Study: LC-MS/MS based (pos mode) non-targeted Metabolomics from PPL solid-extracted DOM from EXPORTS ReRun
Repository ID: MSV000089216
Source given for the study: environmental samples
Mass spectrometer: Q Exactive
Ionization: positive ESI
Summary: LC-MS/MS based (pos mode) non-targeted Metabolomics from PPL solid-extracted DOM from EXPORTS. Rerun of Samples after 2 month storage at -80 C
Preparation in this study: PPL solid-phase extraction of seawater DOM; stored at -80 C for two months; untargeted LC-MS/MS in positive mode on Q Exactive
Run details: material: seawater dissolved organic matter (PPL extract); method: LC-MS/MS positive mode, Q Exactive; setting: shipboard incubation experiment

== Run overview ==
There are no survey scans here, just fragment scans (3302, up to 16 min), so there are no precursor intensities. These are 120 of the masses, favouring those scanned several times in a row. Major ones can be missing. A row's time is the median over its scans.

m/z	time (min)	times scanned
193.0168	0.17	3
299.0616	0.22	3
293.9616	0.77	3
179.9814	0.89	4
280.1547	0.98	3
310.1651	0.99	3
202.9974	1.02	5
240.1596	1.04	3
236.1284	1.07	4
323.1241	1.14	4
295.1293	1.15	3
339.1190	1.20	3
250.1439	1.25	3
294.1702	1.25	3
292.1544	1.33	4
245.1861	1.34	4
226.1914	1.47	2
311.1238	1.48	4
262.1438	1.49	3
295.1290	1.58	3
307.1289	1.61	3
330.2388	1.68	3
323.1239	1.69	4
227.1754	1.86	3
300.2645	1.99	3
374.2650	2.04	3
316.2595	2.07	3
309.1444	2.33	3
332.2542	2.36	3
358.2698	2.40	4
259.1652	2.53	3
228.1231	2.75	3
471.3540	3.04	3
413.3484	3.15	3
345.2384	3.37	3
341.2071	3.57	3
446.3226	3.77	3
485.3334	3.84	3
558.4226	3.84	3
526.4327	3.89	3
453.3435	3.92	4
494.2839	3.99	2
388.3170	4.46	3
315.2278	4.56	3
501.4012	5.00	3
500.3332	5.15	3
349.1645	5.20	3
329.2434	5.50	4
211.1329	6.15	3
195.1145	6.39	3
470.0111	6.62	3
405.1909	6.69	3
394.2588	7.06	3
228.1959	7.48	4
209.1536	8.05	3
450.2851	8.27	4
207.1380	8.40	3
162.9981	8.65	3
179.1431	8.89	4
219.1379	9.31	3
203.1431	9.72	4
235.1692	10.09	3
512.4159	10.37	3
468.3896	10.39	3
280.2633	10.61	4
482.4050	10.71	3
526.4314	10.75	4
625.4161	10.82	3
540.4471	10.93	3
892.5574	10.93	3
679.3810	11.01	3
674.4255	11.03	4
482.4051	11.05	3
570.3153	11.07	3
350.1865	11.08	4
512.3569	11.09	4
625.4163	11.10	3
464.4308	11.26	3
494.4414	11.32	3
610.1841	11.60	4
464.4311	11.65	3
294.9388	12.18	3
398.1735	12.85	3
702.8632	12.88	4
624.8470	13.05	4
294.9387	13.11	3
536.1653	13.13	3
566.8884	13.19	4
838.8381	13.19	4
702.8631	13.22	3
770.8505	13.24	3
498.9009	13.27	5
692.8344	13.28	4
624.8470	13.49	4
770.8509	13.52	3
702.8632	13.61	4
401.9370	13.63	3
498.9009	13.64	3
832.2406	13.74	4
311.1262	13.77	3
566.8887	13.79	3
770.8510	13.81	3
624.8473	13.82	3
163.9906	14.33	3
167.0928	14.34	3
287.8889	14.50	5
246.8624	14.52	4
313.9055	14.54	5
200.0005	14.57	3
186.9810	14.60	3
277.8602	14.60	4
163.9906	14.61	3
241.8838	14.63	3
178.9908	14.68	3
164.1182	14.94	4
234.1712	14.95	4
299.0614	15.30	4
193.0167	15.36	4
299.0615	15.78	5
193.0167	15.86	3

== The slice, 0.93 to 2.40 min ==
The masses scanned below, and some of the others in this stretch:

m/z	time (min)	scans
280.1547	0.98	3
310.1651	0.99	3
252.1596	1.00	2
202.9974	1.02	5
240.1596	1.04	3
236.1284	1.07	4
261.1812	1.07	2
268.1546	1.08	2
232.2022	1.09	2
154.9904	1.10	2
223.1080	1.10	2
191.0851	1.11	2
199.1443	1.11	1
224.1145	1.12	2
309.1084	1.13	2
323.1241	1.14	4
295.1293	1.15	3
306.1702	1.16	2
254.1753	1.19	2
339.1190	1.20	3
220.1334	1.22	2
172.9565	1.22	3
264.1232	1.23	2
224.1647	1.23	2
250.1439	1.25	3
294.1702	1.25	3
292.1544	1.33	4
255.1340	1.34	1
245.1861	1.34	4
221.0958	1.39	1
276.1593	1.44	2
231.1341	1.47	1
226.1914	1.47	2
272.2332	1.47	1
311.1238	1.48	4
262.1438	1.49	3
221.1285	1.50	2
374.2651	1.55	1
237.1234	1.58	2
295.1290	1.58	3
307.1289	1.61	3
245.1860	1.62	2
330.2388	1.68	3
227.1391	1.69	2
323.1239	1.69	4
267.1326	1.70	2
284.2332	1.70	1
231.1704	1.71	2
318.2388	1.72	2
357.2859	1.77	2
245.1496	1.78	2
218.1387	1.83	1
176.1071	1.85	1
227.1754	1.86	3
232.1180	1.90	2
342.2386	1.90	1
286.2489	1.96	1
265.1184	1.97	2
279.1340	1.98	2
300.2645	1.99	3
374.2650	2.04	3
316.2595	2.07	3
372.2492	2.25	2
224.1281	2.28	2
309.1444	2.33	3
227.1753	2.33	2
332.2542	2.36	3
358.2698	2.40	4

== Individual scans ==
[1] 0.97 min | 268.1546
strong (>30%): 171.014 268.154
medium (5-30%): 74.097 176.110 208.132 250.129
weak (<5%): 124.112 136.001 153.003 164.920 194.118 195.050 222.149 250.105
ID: Ion formula C14H22NO4+; adduct and structure open. A better scan would help confirm this.

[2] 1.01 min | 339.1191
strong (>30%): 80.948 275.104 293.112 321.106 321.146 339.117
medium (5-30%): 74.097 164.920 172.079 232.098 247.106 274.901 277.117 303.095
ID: Tentative composition C15H19N2O7+. A better scan would help confirm this.

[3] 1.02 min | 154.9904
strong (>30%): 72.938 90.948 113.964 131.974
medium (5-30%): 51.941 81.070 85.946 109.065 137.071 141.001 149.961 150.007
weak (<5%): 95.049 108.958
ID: Reads as inorganic or metal-containing ion. Confidence 0.80.

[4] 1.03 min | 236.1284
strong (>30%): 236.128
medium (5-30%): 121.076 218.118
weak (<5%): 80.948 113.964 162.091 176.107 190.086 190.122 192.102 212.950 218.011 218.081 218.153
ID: Tentative composition C13H18NO3+.

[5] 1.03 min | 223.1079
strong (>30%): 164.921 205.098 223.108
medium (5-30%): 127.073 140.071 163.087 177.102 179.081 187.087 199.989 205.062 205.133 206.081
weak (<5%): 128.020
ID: Tentative composition C11H15N2O3+.

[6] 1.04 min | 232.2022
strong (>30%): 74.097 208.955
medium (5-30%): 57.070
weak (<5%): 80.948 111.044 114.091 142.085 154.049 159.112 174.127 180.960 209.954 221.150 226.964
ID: Fragments with one fitting formula: 74.097 C4H12N+, 57.070 C4H9+.

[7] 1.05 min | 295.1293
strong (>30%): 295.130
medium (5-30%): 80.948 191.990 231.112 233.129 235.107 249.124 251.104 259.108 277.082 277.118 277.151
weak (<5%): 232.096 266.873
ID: Tentative composition C14H19N2O5+. Confidence 0.77.
Peaks:
- 233.129 C13H17N2O2+ loss of CH2O3
- 249.124 C13H17N2O3+ loss of CH2O2
- 251.104 C12H15N2O4+ loss of C2H4O
- 259.108 C14H15N2O3+ loss of 2 H2O
- 277.118 C14H17N2O4+ loss of H2O
- 295.130 C14H19N2O5+ precursor

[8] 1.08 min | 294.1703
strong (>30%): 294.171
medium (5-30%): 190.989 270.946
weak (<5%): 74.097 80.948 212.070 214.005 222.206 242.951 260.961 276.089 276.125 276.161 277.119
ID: Tentative composition C16H24NO4+. This ion alone may not settle the call.

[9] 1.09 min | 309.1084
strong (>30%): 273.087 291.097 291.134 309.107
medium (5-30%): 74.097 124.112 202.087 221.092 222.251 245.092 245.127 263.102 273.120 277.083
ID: Precursor loses CH4O to 277.083, 2 H2O to 273.087. Fragments with one fitting formula: 124.112 C8H14N+.

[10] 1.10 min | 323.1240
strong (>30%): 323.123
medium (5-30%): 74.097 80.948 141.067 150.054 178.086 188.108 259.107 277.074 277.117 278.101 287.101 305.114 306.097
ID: Precursor loses NH3 to 306.097, H2O to 305.114. Fragments with one fitting formula: 74.097 C4H12N+.

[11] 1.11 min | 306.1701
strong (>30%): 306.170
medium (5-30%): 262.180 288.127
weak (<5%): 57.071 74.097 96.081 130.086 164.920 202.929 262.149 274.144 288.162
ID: Ion formula C17H24NO4+; adduct and structure open. A better scan would help confirm this. Confidence 0.93.
Peaks:
- 57.071 C4H9+
- 74.097 C4H12N+
- 96.081 C6H10N+
- 130.086 C6H12NO2+
- 262.180 C16H24NO2+ loss of CO2
- 274.144 C16H20NO3+ loss of CH4O
- 306.170 C17H24NO4+ precursor

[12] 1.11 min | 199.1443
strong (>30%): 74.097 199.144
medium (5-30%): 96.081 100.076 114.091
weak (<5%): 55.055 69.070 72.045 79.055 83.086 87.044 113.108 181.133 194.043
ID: Ion formula C10H19N2O2+; adduct and structure open. Confidence 0.97.
Peaks:
- 55.055 C4H7+
- 72.045 C3H6NO+
- 74.097 C4H12N+
- 83.086 C6H11+
- 87.044 C4H7O2+
- 96.081 C6H10N+
- 100.076 C5H10NO+ loss of C5H9NO
- 114.091 C6H12NO+ loss of C4H7NO
- 199.144 C10H19N2O2+ precursor

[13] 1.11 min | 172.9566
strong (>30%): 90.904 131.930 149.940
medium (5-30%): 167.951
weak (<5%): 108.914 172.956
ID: Reads as inorganic or metal-containing ion. Confidence 0.80.

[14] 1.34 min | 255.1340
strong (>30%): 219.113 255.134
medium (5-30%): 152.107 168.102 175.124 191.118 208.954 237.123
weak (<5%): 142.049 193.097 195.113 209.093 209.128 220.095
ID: Ion formula C12H19N2O4+; adduct and structure open. Confidence 1.00.
Peaks:
- 142.049 C6H8NO3+
- 152.107 C9H14NO+
- 168.102 C9H14NO2+ loss of C3H5NO2
- 175.124 C11H15N2+ loss of CH4O4
- 191.118 C11H15N2O+ loss of CH2O2 + H2O
- 195.113 C10H15N2O2+ loss of C2H4O2
- 209.093 C10H13N2O3+ loss of C2H6O
- 209.128 C11H17N2O2+ loss of CH2O2
- 219.113 C12H15N2O2+ loss of 2 H2O
- 255.134 C12H19N2O4+ precursor

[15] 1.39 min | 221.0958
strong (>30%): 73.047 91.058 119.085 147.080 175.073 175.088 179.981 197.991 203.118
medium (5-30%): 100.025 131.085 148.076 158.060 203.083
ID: Not annotated.

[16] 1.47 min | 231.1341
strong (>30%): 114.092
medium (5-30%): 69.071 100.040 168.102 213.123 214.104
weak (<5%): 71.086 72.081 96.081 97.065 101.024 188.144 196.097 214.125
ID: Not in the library, but it fragments like a known compound (NCCCCNC(=O)CCC(=O)O) offset by +42.0106 = +C2H2O. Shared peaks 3, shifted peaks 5. Likely C10H18N2O4, observed as [M+H]+. The scaffold is a hypothesis.
Peaks:
- 72.081 C4H10N+
- 97.065 C6H9O+
- 100.040 C4H6NO2+
- 101.024 C4H5O3+
- 114.092 C6H12NO+
- 168.102 C9H14NO2+ loss of CH5NO2
- 196.097 C10H14NO3+ loss of H2O + NH3

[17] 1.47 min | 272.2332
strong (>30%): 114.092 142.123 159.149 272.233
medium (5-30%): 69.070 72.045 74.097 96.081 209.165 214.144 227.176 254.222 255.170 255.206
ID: C14H30N3O2+; most likely C14H29N3O2 as [M+H]+. No structure assigned. Confidence 0.94.
Ranked candidates for C14H29N3O2 [M+H]+:
- CN(C)C(=O)CCCCCNC(=O)CCCCCN (in silico) (10%)
- 6-amino-N-[6-(ethylamino)-6-oxohexyl]hexanamide, CCNC(=O)CCCCCNC(=O)CCCCCN (9%)
- none of these (81%)
Peaks:
- 69.070 C5H9+
- 72.045 C3H6NO+
- 74.097 C4H12N+
- 96.081 C6H10N+
- 114.092 C6H12NO+
- 142.123 C8H16NO+
- 159.149 C8H19N2O+
- 209.165 C12H21N2O+
- 227.176 C12H23N2O2+ loss of C2H7N
- 272.233 C14H30N3O2+ precursor

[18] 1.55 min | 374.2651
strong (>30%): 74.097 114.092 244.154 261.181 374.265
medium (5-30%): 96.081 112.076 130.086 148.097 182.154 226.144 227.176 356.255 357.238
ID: C18H36N3O5+; most likely C18H35N3O5 as [M+H]+. No structure assigned. Confidence 0.98.
Ranked candidates for C18H35N3O5 [M+H]+:
- 6-amino-7-(6-aminohexanoylamino)dodecanedioic acid, NCCCCCC(=O)NC(CCCCC(=O)O)C(N)CCCCC(=O)O (12%)
- NCCCCCC(=O)NCCCCCC(=O)NCCCC(O)CC(=O)O (in silico) (6%)
- none of these (82%)
Peaks:
- 74.097 C4H12N+
- 96.081 C6H10N+
- 112.076 C6H10NO+
- 114.092 C6H12NO+
- 130.086 C6H12NO2+
- 148.097 C6H14NO3+
- 182.154 C11H20NO+
- 226.144 C12H20NO3+
- 227.176 C12H23N2O2+
- 244.154 C12H22NO4+
- 261.181 C12H25N2O4+
- 356.255 C18H34N3O4+ loss of H2O
- 374.265 C18H36N3O5+ precursor

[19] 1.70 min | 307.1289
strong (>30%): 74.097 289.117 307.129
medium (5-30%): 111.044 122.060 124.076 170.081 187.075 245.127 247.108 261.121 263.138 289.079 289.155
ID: Ion formula C15H19N2O5+; adduct and structure open. Confidence 0.94.
Peaks:
- 74.097 C4H12N+
- 111.044 C6H7O2+
- 122.060 C7H8NO+
- 124.076 C7H10NO+
- 170.081 C8H12NO3+
- 187.075 C12H11O2+
- 247.108 C13H15N2O3+ loss of C2H4O2
- 307.129 C15H19N2O5+ precursor

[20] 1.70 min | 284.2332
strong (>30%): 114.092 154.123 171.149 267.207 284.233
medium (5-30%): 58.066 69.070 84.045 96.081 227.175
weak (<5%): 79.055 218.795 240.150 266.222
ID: C15H30N3O2+; most likely C15H29N3O2 as [M+H]+. No structure assigned. Confidence 0.98.
Peaks:
- 58.066 C3H8N+
- 69.070 C5H9+
- 84.045 C4H6NO+
- 96.081 C6H10N+
- 114.092 C6H12NO+
- 154.123 C9H16NO+
- 171.149 C9H19N2O+
- 227.175 C12H23N2O2+ loss of C3H7N
- 267.207 C15H27N2O2+ loss of NH3
- 284.233 C15H30N3O2+ precursor

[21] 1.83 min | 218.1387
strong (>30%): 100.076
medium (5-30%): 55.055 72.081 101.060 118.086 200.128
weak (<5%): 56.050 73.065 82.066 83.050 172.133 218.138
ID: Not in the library, but it fragments like 3-hydroxynonanoyl 2-aminopentanoic acid (CCCCCCC(O)CC(=O)NC(CCC)C(=O)O) offset by -56.0626 = -C4H8. 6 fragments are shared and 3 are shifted. So [M+H]+ of C10H19NO4. Likely change: C4H8 fewer (shorter chain). The scaffold is a hypothesis.
Peaks:
- 55.055 C4H7+
- 56.050 C3H6N+
- 82.066 C5H8N+
- 83.050 C5H7O+
- 100.076 C5H10NO+
- 101.060 C5H9O2+
- 118.086 C5H12NO2+
- 200.128 C10H18NO3+ loss of H2O
- 218.138 C10H20NO4+ precursor

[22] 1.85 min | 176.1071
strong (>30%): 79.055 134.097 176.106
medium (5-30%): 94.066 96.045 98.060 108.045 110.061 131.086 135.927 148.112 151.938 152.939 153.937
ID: Ion formula C11H14NO+; adduct and structure open. Confidence 1.00.
Peaks:
- 79.055 C6H7+ loss of C5H7NO
- 94.066 C6H8N+ loss of C5H6O
- 96.045 C5H6NO+ loss of C6H8
- 98.060 C5H8NO+ loss of C6H6
- 108.045 C6H6NO+ loss of C5H8
- 110.061 C6H8NO+ loss of C5H6
- 131.086 C10H11+ loss of CH3NO
- 134.097 C9H12N+ loss of C2H2O
- 148.112 C10H14N+ loss of CO
- 176.106 C11H14NO+ precursor

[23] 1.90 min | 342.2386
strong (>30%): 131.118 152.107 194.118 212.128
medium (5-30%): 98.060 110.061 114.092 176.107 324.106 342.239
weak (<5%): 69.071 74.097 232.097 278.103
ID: C17H32N3O4+; most likely C17H31N3O4 as [M+H]+. No structure assigned. Confidence 0.73.
Peaks:
- 74.097 C4H12N+
- 98.060 C5H8NO+
- 110.061 C6H8NO+
- 114.092 C6H12NO+
- 131.118 C6H15N2O+
- 152.107 C9H14NO+
- 176.107 C11H14NO+
- 194.118 C11H16NO2+
- 212.128 C11H18NO3+
- 342.239 C17H32N3O4+ precursor

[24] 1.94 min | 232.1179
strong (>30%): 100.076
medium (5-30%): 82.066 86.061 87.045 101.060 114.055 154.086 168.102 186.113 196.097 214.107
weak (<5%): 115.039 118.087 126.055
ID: Level 3: related to the [M+H]+ ion of 3-hydroxybutyroyl 5-aminovaleric acid, CC(O)CC(=O)NCCCCC(=O)O, with +CO (+27.9949 Da). (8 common, 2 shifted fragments) So [M+H]+ of C10H17NO5. The link is tentative.
Peaks:
- 82.066 C5H8N+
- 86.061 C4H8NO+
- 87.045 C4H7O2+
- 100.076 C5H10NO+
- 101.060 C5H9O2+
- 114.055 C5H8NO2+
- 115.039 C5H7O3+
- 118.087 C5H12NO2+
- 154.086 C8H12NO2+ loss of C2H6O3
- 168.102 C9H14NO2+ loss of CH2O2 + H2O
- 186.113 C9H16NO3+ loss of CH2O2
- 196.097 C10H14NO3+ loss of 2 H2O
- 214.107 C10H16NO4+ loss of H2O

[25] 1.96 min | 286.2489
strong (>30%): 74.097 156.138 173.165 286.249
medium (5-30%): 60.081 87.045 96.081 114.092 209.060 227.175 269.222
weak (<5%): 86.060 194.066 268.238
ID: C15H32N3O2+; most likely C15H31N3O2 as [M+H]+. No structure assigned. Confidence 0.97.
Peaks:
- 60.081 C3H10N+
- 74.097 C4H12N+
- 87.045 C4H7O2+
- 96.081 C6H10N+
- 114.092 C6H12NO+
- 156.138 C9H18NO+
- 173.165 C9H21N2O+
- 227.175 C12H23N2O2+ loss of C3H9N
- 268.238 C15H30N3O+ loss of H2O
- 269.222 C15H29N2O2+ loss of NH3
- 286.249 C15H32N3O2+ precursor

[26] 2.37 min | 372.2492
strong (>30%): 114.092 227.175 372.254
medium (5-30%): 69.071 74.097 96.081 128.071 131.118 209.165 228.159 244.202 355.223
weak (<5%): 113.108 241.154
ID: Ion formula C18H34N3O5+; adduct and structure open. Confidence 0.97.
Peaks:
- 69.071 C5H9+
- 74.097 C4H12N+
- 96.081 C6H10N+
- 113.108 C6H13N2+
- 114.092 C6H12NO+
- 128.071 C6H10NO2+
- 131.118 C6H15N2O+
- 209.165 C12H21N2O+
- 227.175 C12H23N2O2+
- 228.159 C12H22NO3+
- 244.202 C12H26N3O2+
- 372.254 C18H34N3O5+ precursor

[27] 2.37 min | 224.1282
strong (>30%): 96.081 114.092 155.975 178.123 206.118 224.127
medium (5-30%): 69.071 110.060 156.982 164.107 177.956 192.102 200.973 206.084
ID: Ion formula C12H18NO3+; adduct and structure open. Confidence 1.00.
Peaks:
- 69.071 C5H9+
- 96.081 C6H10N+
- 110.060 C6H8NO+
- 114.092 C6H12NO+
- 164.107 C10H14NO+ loss of C2H4O2
- 178.123 C11H16NO+ loss of CH2O2
- 192.102 C11H14NO2+ loss of CH4O
- 206.118 C12H16NO2+ loss of H2O
- 224.127 C12H18NO3+ precursor

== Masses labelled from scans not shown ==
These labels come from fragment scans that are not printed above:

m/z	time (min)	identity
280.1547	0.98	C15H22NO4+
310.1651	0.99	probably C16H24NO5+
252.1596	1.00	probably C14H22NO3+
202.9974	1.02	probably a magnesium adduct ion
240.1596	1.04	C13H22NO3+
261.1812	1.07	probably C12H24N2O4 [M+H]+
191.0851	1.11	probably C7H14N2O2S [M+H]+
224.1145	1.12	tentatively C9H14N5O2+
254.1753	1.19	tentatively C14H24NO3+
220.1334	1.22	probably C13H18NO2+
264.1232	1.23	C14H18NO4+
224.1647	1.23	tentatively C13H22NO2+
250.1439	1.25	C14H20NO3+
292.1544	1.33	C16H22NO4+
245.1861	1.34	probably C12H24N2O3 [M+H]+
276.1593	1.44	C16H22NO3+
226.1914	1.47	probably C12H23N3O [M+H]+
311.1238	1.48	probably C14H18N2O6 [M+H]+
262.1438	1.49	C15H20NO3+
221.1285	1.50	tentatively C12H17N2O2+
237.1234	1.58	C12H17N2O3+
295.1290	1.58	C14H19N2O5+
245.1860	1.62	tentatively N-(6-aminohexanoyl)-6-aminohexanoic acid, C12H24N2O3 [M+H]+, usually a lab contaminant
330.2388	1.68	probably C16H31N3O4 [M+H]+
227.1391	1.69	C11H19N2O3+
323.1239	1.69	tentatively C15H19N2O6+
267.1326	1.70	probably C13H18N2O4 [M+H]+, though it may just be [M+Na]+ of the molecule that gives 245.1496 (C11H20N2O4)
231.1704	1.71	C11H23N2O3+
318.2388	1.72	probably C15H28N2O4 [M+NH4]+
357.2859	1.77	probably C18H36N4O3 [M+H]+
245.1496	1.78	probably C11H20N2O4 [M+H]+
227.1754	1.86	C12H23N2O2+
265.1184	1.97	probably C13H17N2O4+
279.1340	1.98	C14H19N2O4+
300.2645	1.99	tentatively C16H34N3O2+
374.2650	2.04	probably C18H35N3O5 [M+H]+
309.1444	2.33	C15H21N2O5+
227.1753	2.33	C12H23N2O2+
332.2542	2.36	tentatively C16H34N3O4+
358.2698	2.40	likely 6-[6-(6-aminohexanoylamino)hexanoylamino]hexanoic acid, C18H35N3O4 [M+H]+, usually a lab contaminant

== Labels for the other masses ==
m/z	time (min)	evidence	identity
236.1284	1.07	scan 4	tentatively C13H18NO3+
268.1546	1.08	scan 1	probably C14H22NO4+
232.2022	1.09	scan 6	no label
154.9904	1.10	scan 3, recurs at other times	probably an inorganic or metal-containing ion (perhaps background, or a peak's tail)
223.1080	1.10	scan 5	tentatively C11H15N2O3+
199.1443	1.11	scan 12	C10H19N2O2+
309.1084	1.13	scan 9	no label
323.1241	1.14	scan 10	no label
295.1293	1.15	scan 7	tentatively C14H19N2O5+
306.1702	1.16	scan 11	probably C17H24NO4+
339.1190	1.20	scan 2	tentatively C15H19N2O7+
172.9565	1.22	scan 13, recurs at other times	probably an inorganic or metal-containing ion (perhaps background, or a peak's tail)
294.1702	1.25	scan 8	tentatively C16H24NO4+
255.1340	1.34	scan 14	C12H19N2O4+
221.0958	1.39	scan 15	no label
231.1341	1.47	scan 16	probably C10H18N2O4 [M+H]+
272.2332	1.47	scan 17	probably C14H29N3O2 [M+H]+
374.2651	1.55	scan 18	probably C18H35N3O5 [M+H]+
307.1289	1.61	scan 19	C15H19N2O5+
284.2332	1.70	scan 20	probably C15H29N3O2 [M+H]+
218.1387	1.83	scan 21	probably C10H19NO4 [M+H]+
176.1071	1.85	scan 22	C11H14NO+
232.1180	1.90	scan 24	probably C10H17NO5 [M+H]+
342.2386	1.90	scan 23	probably C17H31N3O4 [M+H]+
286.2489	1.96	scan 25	probably C15H31N3O2 [M+H]+
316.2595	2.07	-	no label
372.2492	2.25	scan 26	C18H34N3O5+
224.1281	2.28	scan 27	C12H18NO3+